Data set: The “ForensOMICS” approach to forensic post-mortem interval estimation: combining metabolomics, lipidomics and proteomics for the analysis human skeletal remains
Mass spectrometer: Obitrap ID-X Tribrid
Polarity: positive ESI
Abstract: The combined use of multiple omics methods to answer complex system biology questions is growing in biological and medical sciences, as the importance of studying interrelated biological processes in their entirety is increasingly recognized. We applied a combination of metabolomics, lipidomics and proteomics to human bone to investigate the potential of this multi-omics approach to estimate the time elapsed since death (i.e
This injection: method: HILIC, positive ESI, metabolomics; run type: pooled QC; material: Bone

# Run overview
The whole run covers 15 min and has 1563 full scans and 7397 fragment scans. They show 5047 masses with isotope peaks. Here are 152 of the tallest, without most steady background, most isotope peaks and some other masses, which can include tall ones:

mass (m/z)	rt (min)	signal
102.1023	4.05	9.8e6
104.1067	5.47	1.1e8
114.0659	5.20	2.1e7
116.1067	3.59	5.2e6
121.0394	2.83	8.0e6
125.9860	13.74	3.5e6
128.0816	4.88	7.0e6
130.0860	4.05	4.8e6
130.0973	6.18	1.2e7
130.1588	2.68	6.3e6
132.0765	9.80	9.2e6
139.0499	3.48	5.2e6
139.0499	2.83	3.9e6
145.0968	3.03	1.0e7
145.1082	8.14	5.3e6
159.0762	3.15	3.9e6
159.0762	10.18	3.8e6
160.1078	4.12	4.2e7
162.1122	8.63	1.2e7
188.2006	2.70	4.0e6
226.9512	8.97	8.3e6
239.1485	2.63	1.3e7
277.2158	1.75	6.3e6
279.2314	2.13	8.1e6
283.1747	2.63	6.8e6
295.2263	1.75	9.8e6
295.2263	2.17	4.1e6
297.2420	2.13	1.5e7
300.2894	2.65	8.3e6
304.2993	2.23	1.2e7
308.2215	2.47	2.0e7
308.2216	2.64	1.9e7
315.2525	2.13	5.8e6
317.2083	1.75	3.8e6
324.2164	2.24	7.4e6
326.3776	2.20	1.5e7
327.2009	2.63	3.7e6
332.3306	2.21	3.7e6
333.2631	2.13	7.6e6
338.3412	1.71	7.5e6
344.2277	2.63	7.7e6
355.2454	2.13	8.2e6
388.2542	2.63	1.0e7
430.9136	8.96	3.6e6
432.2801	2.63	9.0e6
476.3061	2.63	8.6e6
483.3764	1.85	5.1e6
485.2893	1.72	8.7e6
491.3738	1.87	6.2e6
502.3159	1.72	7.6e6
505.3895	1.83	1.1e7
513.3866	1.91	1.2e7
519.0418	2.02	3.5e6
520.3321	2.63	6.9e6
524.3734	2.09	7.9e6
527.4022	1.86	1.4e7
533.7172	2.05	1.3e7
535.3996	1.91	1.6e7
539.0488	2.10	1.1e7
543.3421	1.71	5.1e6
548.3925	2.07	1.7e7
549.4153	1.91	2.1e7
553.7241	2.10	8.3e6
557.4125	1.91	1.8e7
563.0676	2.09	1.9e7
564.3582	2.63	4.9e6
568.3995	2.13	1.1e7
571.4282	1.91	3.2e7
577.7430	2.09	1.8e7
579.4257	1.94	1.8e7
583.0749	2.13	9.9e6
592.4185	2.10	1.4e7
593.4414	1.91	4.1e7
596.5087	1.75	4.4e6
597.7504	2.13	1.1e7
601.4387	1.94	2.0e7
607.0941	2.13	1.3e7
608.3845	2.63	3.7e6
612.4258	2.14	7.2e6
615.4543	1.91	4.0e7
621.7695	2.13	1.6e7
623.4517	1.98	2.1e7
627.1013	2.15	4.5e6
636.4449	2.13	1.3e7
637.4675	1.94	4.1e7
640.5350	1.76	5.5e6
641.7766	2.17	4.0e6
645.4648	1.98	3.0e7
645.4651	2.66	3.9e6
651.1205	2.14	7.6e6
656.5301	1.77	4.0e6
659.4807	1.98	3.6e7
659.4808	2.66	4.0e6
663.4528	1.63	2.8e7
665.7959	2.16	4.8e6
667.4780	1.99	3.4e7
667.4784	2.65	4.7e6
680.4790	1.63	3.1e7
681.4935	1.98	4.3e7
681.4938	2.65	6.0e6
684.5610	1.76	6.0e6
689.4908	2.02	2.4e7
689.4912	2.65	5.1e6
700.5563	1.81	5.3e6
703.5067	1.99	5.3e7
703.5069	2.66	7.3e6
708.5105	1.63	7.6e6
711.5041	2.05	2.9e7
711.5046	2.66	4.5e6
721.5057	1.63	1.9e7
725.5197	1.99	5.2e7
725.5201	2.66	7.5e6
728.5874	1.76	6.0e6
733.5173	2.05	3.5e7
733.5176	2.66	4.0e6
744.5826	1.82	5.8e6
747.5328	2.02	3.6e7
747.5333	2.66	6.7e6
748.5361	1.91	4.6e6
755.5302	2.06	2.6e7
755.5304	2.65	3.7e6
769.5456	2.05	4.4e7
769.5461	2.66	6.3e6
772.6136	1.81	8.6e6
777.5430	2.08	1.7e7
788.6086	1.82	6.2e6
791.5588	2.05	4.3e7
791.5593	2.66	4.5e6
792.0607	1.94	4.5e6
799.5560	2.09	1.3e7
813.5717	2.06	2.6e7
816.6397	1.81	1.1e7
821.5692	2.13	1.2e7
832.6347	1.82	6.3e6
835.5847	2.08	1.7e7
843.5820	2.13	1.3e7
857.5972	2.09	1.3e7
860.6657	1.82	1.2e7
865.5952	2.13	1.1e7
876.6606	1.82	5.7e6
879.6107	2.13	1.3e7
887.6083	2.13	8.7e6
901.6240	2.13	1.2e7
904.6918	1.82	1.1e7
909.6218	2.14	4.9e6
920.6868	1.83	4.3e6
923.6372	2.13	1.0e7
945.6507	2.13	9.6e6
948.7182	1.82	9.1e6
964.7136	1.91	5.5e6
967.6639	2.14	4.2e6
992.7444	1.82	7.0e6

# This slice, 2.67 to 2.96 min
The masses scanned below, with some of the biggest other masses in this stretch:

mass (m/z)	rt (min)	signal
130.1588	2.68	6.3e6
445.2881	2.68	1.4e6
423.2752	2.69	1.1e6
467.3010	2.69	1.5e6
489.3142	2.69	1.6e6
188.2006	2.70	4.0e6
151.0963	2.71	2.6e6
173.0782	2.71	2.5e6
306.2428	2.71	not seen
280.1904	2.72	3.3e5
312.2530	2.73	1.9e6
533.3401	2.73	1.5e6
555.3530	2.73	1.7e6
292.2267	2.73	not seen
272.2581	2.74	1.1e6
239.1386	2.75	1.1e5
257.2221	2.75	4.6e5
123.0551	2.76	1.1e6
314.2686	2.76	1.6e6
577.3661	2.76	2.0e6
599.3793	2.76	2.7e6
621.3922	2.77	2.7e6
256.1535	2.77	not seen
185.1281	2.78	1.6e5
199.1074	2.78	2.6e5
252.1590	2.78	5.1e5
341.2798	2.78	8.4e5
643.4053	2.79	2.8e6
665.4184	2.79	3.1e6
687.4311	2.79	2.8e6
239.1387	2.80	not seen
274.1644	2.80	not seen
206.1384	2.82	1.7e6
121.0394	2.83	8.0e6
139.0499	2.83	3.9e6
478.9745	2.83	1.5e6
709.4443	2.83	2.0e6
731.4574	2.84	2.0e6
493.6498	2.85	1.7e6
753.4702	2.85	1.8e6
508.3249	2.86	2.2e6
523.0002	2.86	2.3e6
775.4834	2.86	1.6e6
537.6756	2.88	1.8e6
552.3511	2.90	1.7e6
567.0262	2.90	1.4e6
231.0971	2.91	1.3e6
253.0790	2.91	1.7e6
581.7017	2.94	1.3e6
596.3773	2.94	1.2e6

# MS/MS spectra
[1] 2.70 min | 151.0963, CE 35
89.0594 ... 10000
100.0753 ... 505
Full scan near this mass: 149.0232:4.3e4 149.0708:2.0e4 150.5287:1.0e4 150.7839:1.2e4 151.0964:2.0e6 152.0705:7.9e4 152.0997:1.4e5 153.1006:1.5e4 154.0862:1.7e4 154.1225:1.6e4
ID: [M+H]+ of C6H14O4, probably Triethylene glycol, OCCOCCOCCO. Class: Organooxygen compounds.
Possible structures for C6H14O4 [M+H]+ (probability):
  81% Triethylene glycol, OCCOCCOCCO
  19% something else
Annotated peaks:
  m/z 89.0594 C4H9O2+ from *CCOCCO

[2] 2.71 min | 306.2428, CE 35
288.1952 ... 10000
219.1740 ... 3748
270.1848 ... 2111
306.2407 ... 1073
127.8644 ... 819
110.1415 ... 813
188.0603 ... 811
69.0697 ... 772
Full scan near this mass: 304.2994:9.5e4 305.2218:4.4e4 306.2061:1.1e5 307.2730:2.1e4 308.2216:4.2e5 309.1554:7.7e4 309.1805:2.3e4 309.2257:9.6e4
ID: The ion is C19H32NO2+. A better scan would help confirm this.

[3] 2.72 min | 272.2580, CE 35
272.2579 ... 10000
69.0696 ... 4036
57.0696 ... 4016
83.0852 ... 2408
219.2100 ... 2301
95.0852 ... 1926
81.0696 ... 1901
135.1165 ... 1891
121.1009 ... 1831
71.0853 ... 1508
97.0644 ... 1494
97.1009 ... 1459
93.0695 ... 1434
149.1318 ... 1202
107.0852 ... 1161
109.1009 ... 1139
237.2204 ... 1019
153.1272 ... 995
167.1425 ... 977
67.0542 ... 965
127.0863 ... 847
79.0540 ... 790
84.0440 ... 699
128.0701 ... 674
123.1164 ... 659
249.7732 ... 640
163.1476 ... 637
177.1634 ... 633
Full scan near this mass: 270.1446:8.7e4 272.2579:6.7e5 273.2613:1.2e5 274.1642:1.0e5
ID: The ion is C16H34NO2+.
Annotated peaks:
  m/z 57.0696 C4H9+
  m/z 67.0542 C5H7+
  m/z 69.0696 C5H9+
  m/z 71.0853 C5H11+
  m/z 79.0540 C6H7+
  m/z 81.0696 C6H9+
  m/z 83.0852 C6H11+
  m/z 93.0695 C7H9+
  m/z 95.0852 C7H11+
  m/z 97.0644 C6H9O+
  m/z 97.1009 C7H13+
  m/z 107.0852 C8H11+
  m/z 109.1009 C8H13+
  m/z 121.1009 C9H13+
  m/z 123.1164 C9H15+
  m/z 135.1165 C10H15+
  m/z 149.1318 C11H17+
  m/z 177.1634 C13H21+
  m/z 219.2100 C16H27+
  m/z 237.2204 C16H29O+
  m/z 272.2579 C16H34NO2+ (precursor)

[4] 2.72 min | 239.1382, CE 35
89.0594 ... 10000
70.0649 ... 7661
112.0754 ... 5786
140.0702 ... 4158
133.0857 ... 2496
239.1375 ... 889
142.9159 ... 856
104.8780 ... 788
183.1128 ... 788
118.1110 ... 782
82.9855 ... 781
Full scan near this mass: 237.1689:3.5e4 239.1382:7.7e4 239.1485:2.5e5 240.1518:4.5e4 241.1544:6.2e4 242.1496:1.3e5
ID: C12H19N2O3+; most likely C12H18N2O3 as [M+H]+. No structure assigned. The spectrum may be mixed.
Possible structures for C12H18N2O3 [M+H]+ (probability):
  46% CC(=O)N1CCCC1C(=O)N1CCCC1C=O
  54% something else
Annotated peaks:
  m/z 70.0649 C4H8N+
  m/z 112.0754 C6H10NO+
  m/z 140.0702 C7H10NO2+
  m/z 183.1128 C9H15N2O2+
  m/z 239.1375 C12H19N2O3+ (precursor)

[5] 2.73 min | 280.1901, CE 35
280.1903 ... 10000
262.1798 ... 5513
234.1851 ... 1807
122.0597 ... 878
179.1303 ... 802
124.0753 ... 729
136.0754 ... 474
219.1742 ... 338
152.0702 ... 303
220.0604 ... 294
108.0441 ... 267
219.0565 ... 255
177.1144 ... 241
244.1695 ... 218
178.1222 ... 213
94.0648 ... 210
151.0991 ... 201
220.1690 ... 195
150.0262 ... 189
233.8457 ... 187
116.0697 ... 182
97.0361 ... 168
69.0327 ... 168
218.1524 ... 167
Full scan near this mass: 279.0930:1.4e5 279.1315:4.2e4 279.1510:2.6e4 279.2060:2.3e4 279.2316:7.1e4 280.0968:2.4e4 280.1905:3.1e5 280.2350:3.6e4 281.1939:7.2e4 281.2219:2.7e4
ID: C16H26NO3+; most likely C16H25NO3 as [M+H]+. No structure assigned.
Annotated peaks:
  m/z 108.0441 C6H6NO+
  m/z 122.0597 C7H8NO+
  m/z 124.0753 C7H10NO+
  m/z 136.0754 C8H10NO+
  m/z 152.0702 C8H10NO2+
  m/z 179.1303 C11H17NO+•
  m/z 219.1742 C15H23O+
  m/z 234.1851 C15H24NO+
  m/z 262.1798 C16H24NO2+
  m/z 280.1903 C16H26NO3+ (precursor)

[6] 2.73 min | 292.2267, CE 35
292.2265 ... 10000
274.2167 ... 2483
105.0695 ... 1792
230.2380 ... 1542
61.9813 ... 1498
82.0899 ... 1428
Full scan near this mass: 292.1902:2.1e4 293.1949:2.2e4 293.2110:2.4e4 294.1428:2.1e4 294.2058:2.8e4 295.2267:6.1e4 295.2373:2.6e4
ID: The ion is C18H30NO2+.

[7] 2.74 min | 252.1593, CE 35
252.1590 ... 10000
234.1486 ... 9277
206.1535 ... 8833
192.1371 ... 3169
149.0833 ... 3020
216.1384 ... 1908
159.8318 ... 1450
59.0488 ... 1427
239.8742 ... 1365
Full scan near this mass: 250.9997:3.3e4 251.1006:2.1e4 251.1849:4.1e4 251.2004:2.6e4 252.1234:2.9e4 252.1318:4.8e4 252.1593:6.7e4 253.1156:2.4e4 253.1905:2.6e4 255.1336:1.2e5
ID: C14H22NO3+; most likely C14H21NO3 as [M+H]+. No structure assigned. The spectrum may be mixed.
Possible structures for C14H21NO3 [M+H]+ (probability):
  10% CC(C)CC(NCCc1ccc(O)cc1)C(=O)O
  6% 8-(5-hydroxy-6-methyl-2-pyridinyl)octanoic acid, Cc1nc(CCCCCCCC(=O)O)ccc1O
  5% 2-[(2-hydroxy-2-phenylethyl)amino]-4-methylpentanoic acid, CC(C)CC(NCC(O)c1ccccc1)C(=O)O
  79% something else
Annotated peaks:
  m/z 59.0488 C3H7O+
  m/z 149.0833 C9H11NO+•
  m/z 192.1371 C12H18NO+
  m/z 206.1535 C13H20NO+
  m/z 216.1384 C14H18NO+
  m/z 234.1486 C14H20NO2+
  m/z 252.1590 C14H22NO3+ (precursor)

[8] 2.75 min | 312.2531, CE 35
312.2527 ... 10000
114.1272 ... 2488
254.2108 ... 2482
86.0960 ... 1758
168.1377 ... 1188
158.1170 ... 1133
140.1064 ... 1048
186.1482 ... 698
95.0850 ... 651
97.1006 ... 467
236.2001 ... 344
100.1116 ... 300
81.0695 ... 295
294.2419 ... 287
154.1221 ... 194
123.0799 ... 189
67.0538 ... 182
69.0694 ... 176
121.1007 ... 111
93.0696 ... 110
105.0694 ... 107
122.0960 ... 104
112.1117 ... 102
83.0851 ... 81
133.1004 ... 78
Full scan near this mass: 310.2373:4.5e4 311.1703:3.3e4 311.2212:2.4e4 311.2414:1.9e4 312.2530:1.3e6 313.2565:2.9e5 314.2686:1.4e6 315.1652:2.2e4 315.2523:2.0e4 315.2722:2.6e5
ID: The ion is C18H34NO3+.
Annotated peaks:
  m/z 67.0538 C5H7+
  m/z 69.0694 C5H9+
  m/z 81.0695 C6H9+
  m/z 86.0960 C5H12N+
  m/z 93.0696 C7H9+
  m/z 95.0850 C7H11+
  m/z 97.1006 C7H13+
  m/z 100.1116 C6H14N+
  m/z 105.0694 C8H9+
  m/z 112.1117 C7H14N+
  m/z 114.1272 C7H16N+
  m/z 121.1007 C9H13+
  m/z 122.0960 C8H12N+
  m/z 123.0799 C8H11O+
  m/z 140.1064 C8H14NO+
  m/z 154.1221 C9H16NO+
  m/z 158.1170 C8H16NO2+
  m/z 168.1377 C10H18NO+
  m/z 186.1482 C10H20NO2+
  m/z 236.2001 C15H26NO+
  m/z 254.2108 C15H28NO2+
  m/z 294.2419 C18H32NO2+
  m/z 312.2527 C18H34NO3+ (precursor)

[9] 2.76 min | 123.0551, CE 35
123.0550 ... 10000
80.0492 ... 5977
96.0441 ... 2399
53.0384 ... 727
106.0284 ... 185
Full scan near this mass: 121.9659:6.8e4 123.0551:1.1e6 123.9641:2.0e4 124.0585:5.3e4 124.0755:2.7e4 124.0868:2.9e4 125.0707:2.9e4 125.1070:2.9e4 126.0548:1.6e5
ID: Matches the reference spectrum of Nicotinamide. Formula C6H6N2O, ion [M+H]+, structure NC(=O)c1cccnc1.
Annotated peaks:
  m/z 53.0384 C4H5+
  m/z 80.0492 C5H6N+
  m/z 96.0441 C5H6NO+
  m/z 106.0284 C6H4NO+
  m/z 123.0550 C6H7N2O+ (precursor)

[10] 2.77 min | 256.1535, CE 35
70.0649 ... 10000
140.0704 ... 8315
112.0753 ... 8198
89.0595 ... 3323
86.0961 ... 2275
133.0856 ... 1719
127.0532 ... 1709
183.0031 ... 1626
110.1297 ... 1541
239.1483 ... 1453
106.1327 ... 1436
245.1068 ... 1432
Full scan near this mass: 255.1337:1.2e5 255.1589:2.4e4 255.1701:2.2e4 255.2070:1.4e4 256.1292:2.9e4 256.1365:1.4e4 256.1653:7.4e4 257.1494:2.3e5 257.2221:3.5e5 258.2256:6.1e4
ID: The ion is C13H22NO4+.
Possible structures for C13H21NO4 [M+H]+ (probability):
  13% CC(=O)N1CCCC1C(=O)OC1CCC(O)CC1 (in silico)
  87% something else
Annotated peaks:
  m/z 70.0649 C4H8N+
  m/z 86.0961 C5H12N+
  m/z 89.0595 C4H9O2+
  m/z 112.0753 C6H10NO+
  m/z 127.0532 C10H7+
  m/z 133.0856 C6H13O3+
  m/z 140.0704 C7H10NO2+

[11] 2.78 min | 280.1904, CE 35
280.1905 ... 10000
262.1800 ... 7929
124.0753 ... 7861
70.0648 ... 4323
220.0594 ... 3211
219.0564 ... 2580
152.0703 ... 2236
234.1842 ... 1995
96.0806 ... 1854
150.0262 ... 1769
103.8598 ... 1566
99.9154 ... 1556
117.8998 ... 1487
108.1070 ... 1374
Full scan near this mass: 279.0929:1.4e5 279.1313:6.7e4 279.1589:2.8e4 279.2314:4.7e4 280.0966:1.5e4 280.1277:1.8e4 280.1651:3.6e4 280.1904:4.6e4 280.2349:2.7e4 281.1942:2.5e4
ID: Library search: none. No formula scored well. Neutral losses: H2O to 262.1800. The spectrum may be mixed.

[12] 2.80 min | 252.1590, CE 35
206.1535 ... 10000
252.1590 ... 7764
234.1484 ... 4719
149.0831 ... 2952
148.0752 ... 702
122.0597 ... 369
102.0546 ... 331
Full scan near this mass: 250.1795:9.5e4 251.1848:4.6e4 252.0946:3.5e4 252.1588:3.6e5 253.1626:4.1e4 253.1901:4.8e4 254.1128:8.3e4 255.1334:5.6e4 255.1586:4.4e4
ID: C14H22NO3+; most likely C14H21NO3 as [M+H]+. No structure assigned.
Annotated peaks:
  m/z 148.0752 C9H10NO+
  m/z 149.0831 C9H11NO+•
  m/z 206.1535 C13H20NO+
  m/z 234.1484 C14H20NO2+
  m/z 252.1590 C14H22NO3+ (precursor)

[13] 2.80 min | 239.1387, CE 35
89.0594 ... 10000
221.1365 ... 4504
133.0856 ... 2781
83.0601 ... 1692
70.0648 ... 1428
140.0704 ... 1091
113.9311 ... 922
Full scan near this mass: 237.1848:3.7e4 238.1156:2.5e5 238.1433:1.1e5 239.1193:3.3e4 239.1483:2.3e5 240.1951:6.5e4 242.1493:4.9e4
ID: Best ion formula, uncertain: C12H19N2O3+.
Annotated peaks:
  m/z 70.0648 C4H8N+
  m/z 83.0601 C4H7N2+
  m/z 140.0704 C7H10NO2+

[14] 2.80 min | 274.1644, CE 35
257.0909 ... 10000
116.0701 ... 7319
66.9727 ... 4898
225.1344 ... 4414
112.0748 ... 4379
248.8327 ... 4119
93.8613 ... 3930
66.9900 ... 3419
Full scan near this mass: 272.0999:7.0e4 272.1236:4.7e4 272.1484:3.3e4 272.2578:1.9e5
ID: Best ion formula, uncertain: C13H24NO5+. A better scan would help confirm this.

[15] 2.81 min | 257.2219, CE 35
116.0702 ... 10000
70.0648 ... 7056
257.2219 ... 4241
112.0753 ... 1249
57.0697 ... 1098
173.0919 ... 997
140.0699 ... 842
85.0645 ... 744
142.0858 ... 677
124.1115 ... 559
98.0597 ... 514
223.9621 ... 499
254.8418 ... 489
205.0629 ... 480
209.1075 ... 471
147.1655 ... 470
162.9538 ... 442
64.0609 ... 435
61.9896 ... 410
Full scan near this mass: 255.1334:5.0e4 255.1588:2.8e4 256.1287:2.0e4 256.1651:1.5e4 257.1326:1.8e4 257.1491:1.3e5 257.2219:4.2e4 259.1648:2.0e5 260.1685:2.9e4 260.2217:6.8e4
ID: Best ion formula, uncertain: C14H29N2O2+. The spectrum may be mixed.
Annotated peaks:
  m/z 57.0697 C4H9+
  m/z 70.0648 C4H8N+
  m/z 85.0645 C5H9O+
  m/z 98.0597 C5H8NO+
  m/z 112.0753 C6H10NO+
  m/z 116.0702 C5H10NO2+
  m/z 124.1115 C8H14N+
  m/z 140.0699 C7H10NO2+
  m/z 142.0858 C7H12NO2+
  m/z 257.2219 C14H29N2O2+ (precursor)

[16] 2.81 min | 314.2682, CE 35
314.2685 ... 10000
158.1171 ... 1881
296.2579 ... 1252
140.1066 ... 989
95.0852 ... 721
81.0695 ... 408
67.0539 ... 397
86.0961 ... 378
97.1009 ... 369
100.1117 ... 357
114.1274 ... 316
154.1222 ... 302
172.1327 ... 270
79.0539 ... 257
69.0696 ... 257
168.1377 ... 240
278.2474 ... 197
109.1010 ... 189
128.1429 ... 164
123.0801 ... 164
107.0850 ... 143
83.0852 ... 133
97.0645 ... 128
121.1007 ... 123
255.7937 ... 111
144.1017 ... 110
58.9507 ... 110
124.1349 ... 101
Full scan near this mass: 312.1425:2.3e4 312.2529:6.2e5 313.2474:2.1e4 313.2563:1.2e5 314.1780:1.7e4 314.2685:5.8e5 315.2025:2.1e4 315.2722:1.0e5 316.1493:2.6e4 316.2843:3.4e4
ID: The ion is C18H36NO3+.
Annotated peaks:
  m/z 67.0539 C5H7+
  m/z 69.0696 C5H9+
  m/z 79.0539 C6H7+
  m/z 81.0695 C6H9+
  m/z 83.0852 C6H11+
  m/z 86.0961 C5H12N+
  m/z 95.0852 C7H11+
  m/z 97.0645 C6H9O+
  m/z 97.1009 C7H13+
  m/z 100.1117 C6H14N+
  m/z 107.0850 C8H11+
  m/z 109.1010 C8H13+
  m/z 114.1274 C7H16N+
  m/z 121.1007 C9H13+
  m/z 123.0801 C8H11O+
  m/z 128.1429 C8H18N+
  m/z 140.1066 C8H14NO+
  m/z 144.1017 C7H14NO2+
  m/z 154.1222 C9H16NO+
  m/z 158.1171 C8H16NO2+
  m/z 168.1377 C10H18NO+
  m/z 172.1327 C9H18NO2+
  m/z 278.2474 C18H32NO+
  m/z 296.2579 C18H34NO2+
  m/z 314.2685 C18H36NO3+ (precursor)

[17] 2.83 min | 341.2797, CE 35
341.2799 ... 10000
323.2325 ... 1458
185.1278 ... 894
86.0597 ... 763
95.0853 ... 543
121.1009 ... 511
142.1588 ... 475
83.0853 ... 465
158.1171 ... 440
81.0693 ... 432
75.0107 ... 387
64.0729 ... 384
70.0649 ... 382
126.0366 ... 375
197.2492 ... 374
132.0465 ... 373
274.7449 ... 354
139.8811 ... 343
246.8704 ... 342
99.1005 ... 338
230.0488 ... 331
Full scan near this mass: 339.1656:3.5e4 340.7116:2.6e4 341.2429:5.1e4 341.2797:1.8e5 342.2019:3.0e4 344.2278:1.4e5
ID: The ion is C19H37N2O3+. A better scan would help confirm this.
Annotated peaks:
  m/z 70.0649 C4H8N+
  m/z 81.0693 C6H9+
  m/z 83.0853 C6H11+
  m/z 86.0597 C4H8NO+
  m/z 95.0853 C7H11+
  m/z 121.1009 C9H13+
  m/z 142.1588 C9H20N+
  m/z 158.1171 C8H16NO2+
  m/z 185.1278 C9H17N2O2+
  m/z 341.2799 C19H37N2O3+ (precursor)

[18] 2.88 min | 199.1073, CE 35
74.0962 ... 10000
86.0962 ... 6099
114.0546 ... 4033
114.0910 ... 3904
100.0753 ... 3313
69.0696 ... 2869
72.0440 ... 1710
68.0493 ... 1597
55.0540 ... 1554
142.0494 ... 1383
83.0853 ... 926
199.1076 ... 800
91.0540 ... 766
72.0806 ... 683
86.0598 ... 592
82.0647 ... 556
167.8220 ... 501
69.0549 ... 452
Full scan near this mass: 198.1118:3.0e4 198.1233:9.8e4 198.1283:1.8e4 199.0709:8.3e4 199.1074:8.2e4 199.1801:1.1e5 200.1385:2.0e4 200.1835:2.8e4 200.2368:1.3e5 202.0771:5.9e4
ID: C9H15N2O3+; most likely C9H14N2O3 as [M+H]+. No structure assigned. The spectrum may be mixed.
Annotated peaks:
  m/z 55.0540 C4H7+
  m/z 68.0493 C4H6N+
  m/z 69.0696 C5H9+
  m/z 72.0440 C3H6NO+
  m/z 72.0806 C4H10N+
  m/z 74.0962 C4H12N+
  m/z 82.0647 C5H8N+
  m/z 83.0853 C6H11+
  m/z 86.0598 C4H8NO+
  m/z 86.0962 C5H12N+
  m/z 91.0540 C7H7+
  m/z 100.0753 C5H10NO+
  m/z 114.0546 C5H8NO2+
  m/z 114.0910 C6H12NO+
  m/z 142.0494 C6H8NO3+
  m/z 199.1076 C9H15N2O3+ (precursor)

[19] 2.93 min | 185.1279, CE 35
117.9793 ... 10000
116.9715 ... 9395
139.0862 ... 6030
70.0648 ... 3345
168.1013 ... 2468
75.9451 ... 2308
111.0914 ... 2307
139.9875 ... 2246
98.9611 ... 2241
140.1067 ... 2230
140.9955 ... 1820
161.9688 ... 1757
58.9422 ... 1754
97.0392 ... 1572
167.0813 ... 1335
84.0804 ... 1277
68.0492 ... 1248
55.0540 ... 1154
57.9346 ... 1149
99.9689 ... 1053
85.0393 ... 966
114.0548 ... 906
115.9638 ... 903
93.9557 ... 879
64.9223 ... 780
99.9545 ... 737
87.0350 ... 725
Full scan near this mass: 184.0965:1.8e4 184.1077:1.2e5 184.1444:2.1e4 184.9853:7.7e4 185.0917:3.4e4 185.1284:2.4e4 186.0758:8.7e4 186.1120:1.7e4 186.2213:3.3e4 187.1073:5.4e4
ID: Best ion formula, uncertain: C9H17N2O2+. A better scan would help confirm this. Much of the strong signal is not assigned to this ion. The spectrum may be mixed.

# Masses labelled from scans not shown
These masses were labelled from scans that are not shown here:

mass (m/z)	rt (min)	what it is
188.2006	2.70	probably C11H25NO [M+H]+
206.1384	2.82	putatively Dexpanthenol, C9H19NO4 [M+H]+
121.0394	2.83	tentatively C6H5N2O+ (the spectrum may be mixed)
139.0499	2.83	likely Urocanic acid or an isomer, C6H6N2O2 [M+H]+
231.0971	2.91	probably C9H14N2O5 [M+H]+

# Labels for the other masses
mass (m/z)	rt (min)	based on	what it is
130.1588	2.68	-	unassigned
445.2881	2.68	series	probably a PEG-type polymer or detergent, in a series with steps of C2H4O
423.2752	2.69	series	probably a PEG-type polymer or detergent, in a series with steps of C2H4O
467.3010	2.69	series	probably a PEG-type polymer or detergent, in a series with steps of C2H4O
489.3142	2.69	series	probably a PEG-type polymer or detergent, in a series with steps of C2H4O
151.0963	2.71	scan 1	likely Triethylene glycol, C6H14O4 [M+H]+, usually a lab contaminant
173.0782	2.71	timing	probably [M+Na]+ of the molecule that gives 151.0963 (likely Triethylene glycol), usually a lab contaminant
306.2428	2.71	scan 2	probably C19H32NO2+ (not in the survey scan, so doubtful)
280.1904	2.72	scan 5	probably C16H25NO3 [M+H]+
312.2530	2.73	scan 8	C18H34NO3+
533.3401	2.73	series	probably a PEG-type polymer or detergent, in a series with steps of C2H4O
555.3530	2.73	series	probably a PEG-type polymer or detergent, in a series with steps of C2H4O
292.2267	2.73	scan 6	probably C18H30NO2+ (not in the survey scan, so doubtful)
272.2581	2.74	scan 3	C16H34NO2+
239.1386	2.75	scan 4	probably C12H18N2O3 [M+H]+ (the spectrum may be mixed)
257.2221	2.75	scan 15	tentatively C14H29N2O2+ (the spectrum may be mixed)
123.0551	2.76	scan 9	putatively Nicotinamide, C6H6N2O [M+H]+
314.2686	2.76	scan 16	C18H36NO3+
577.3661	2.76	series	probably a PEG-type polymer or detergent, in a series with steps of C2H4O
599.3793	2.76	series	probably a PEG-type polymer or detergent, in a series with steps of C2H4O
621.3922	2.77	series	probably a PEG-type polymer or detergent, in a series with steps of C2H4O
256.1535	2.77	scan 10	C13H22NO4+ (not in the survey scan, so doubtful)
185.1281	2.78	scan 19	tentatively C9H17N2O2+ (the spectrum may be mixed)
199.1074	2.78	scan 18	probably C9H14N2O3 [M+H]+ (the spectrum may be mixed)
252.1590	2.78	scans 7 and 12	probably C14H21NO3 [M+H]+ (the spectrum may be mixed)
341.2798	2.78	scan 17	probably C19H37N2O3+
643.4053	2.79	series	probably a PEG-type polymer or detergent, in a series with steps of C2H4O
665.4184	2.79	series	probably a PEG-type polymer or detergent, in a series with steps of C2H4O
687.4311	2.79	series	probably a PEG-type polymer or detergent, in a series with steps of C2H4O
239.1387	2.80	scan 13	tentatively C12H19N2O3+ (not in the survey scan, so doubtful)
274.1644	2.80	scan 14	tentatively C13H24NO5+ (not in the survey scan, so doubtful)
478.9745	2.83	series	probably a PEG-type polymer or detergent, in a series with steps of C2H4O
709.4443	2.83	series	probably a PEG-type polymer or detergent, in a series with steps of C2H4O
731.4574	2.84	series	probably a PEG-type polymer or detergent, in a series with steps of C2H4O
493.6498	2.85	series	probably a PEG-type polymer or detergent, in a series with steps of C2H4O
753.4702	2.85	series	probably a PEG-type polymer or detergent, in a series with steps of C2H4O
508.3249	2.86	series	probably a PEG-type polymer or detergent, in a series with steps of C2H4O
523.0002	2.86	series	probably a PEG-type polymer or detergent, in a series with steps of C2H4O
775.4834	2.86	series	probably a PEG-type polymer or detergent, in a series with steps of C2H4O
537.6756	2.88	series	probably a PEG-type polymer or detergent, in a series with steps of C2H4O
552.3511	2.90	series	probably a PEG-type polymer or detergent, in a series with steps of C2H4O
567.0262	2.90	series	probably a PEG-type polymer or detergent, in a series with steps of C2H4O
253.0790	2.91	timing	probably [M+Na]+ of the molecule that gives 231.0971 (C9H14N2O5)
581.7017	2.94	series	probably a PEG-type polymer or detergent, in a series with steps of C2H4O
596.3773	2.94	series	probably a PEG-type polymer or detergent, in a series with steps of C2H4O

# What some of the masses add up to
- At 2.71 min, 2 masses probably come from one molecule, likely Triethylene glycol (C6H14O4), usually a lab contaminant: 151.0963 [M+H]+ and 173.0782 [M+Na]+.
- At 2.91 min, 2 masses probably come from one molecule, C9H14N2O5: 231.0971 [M+H]+ and 253.0790 [M+Na]+.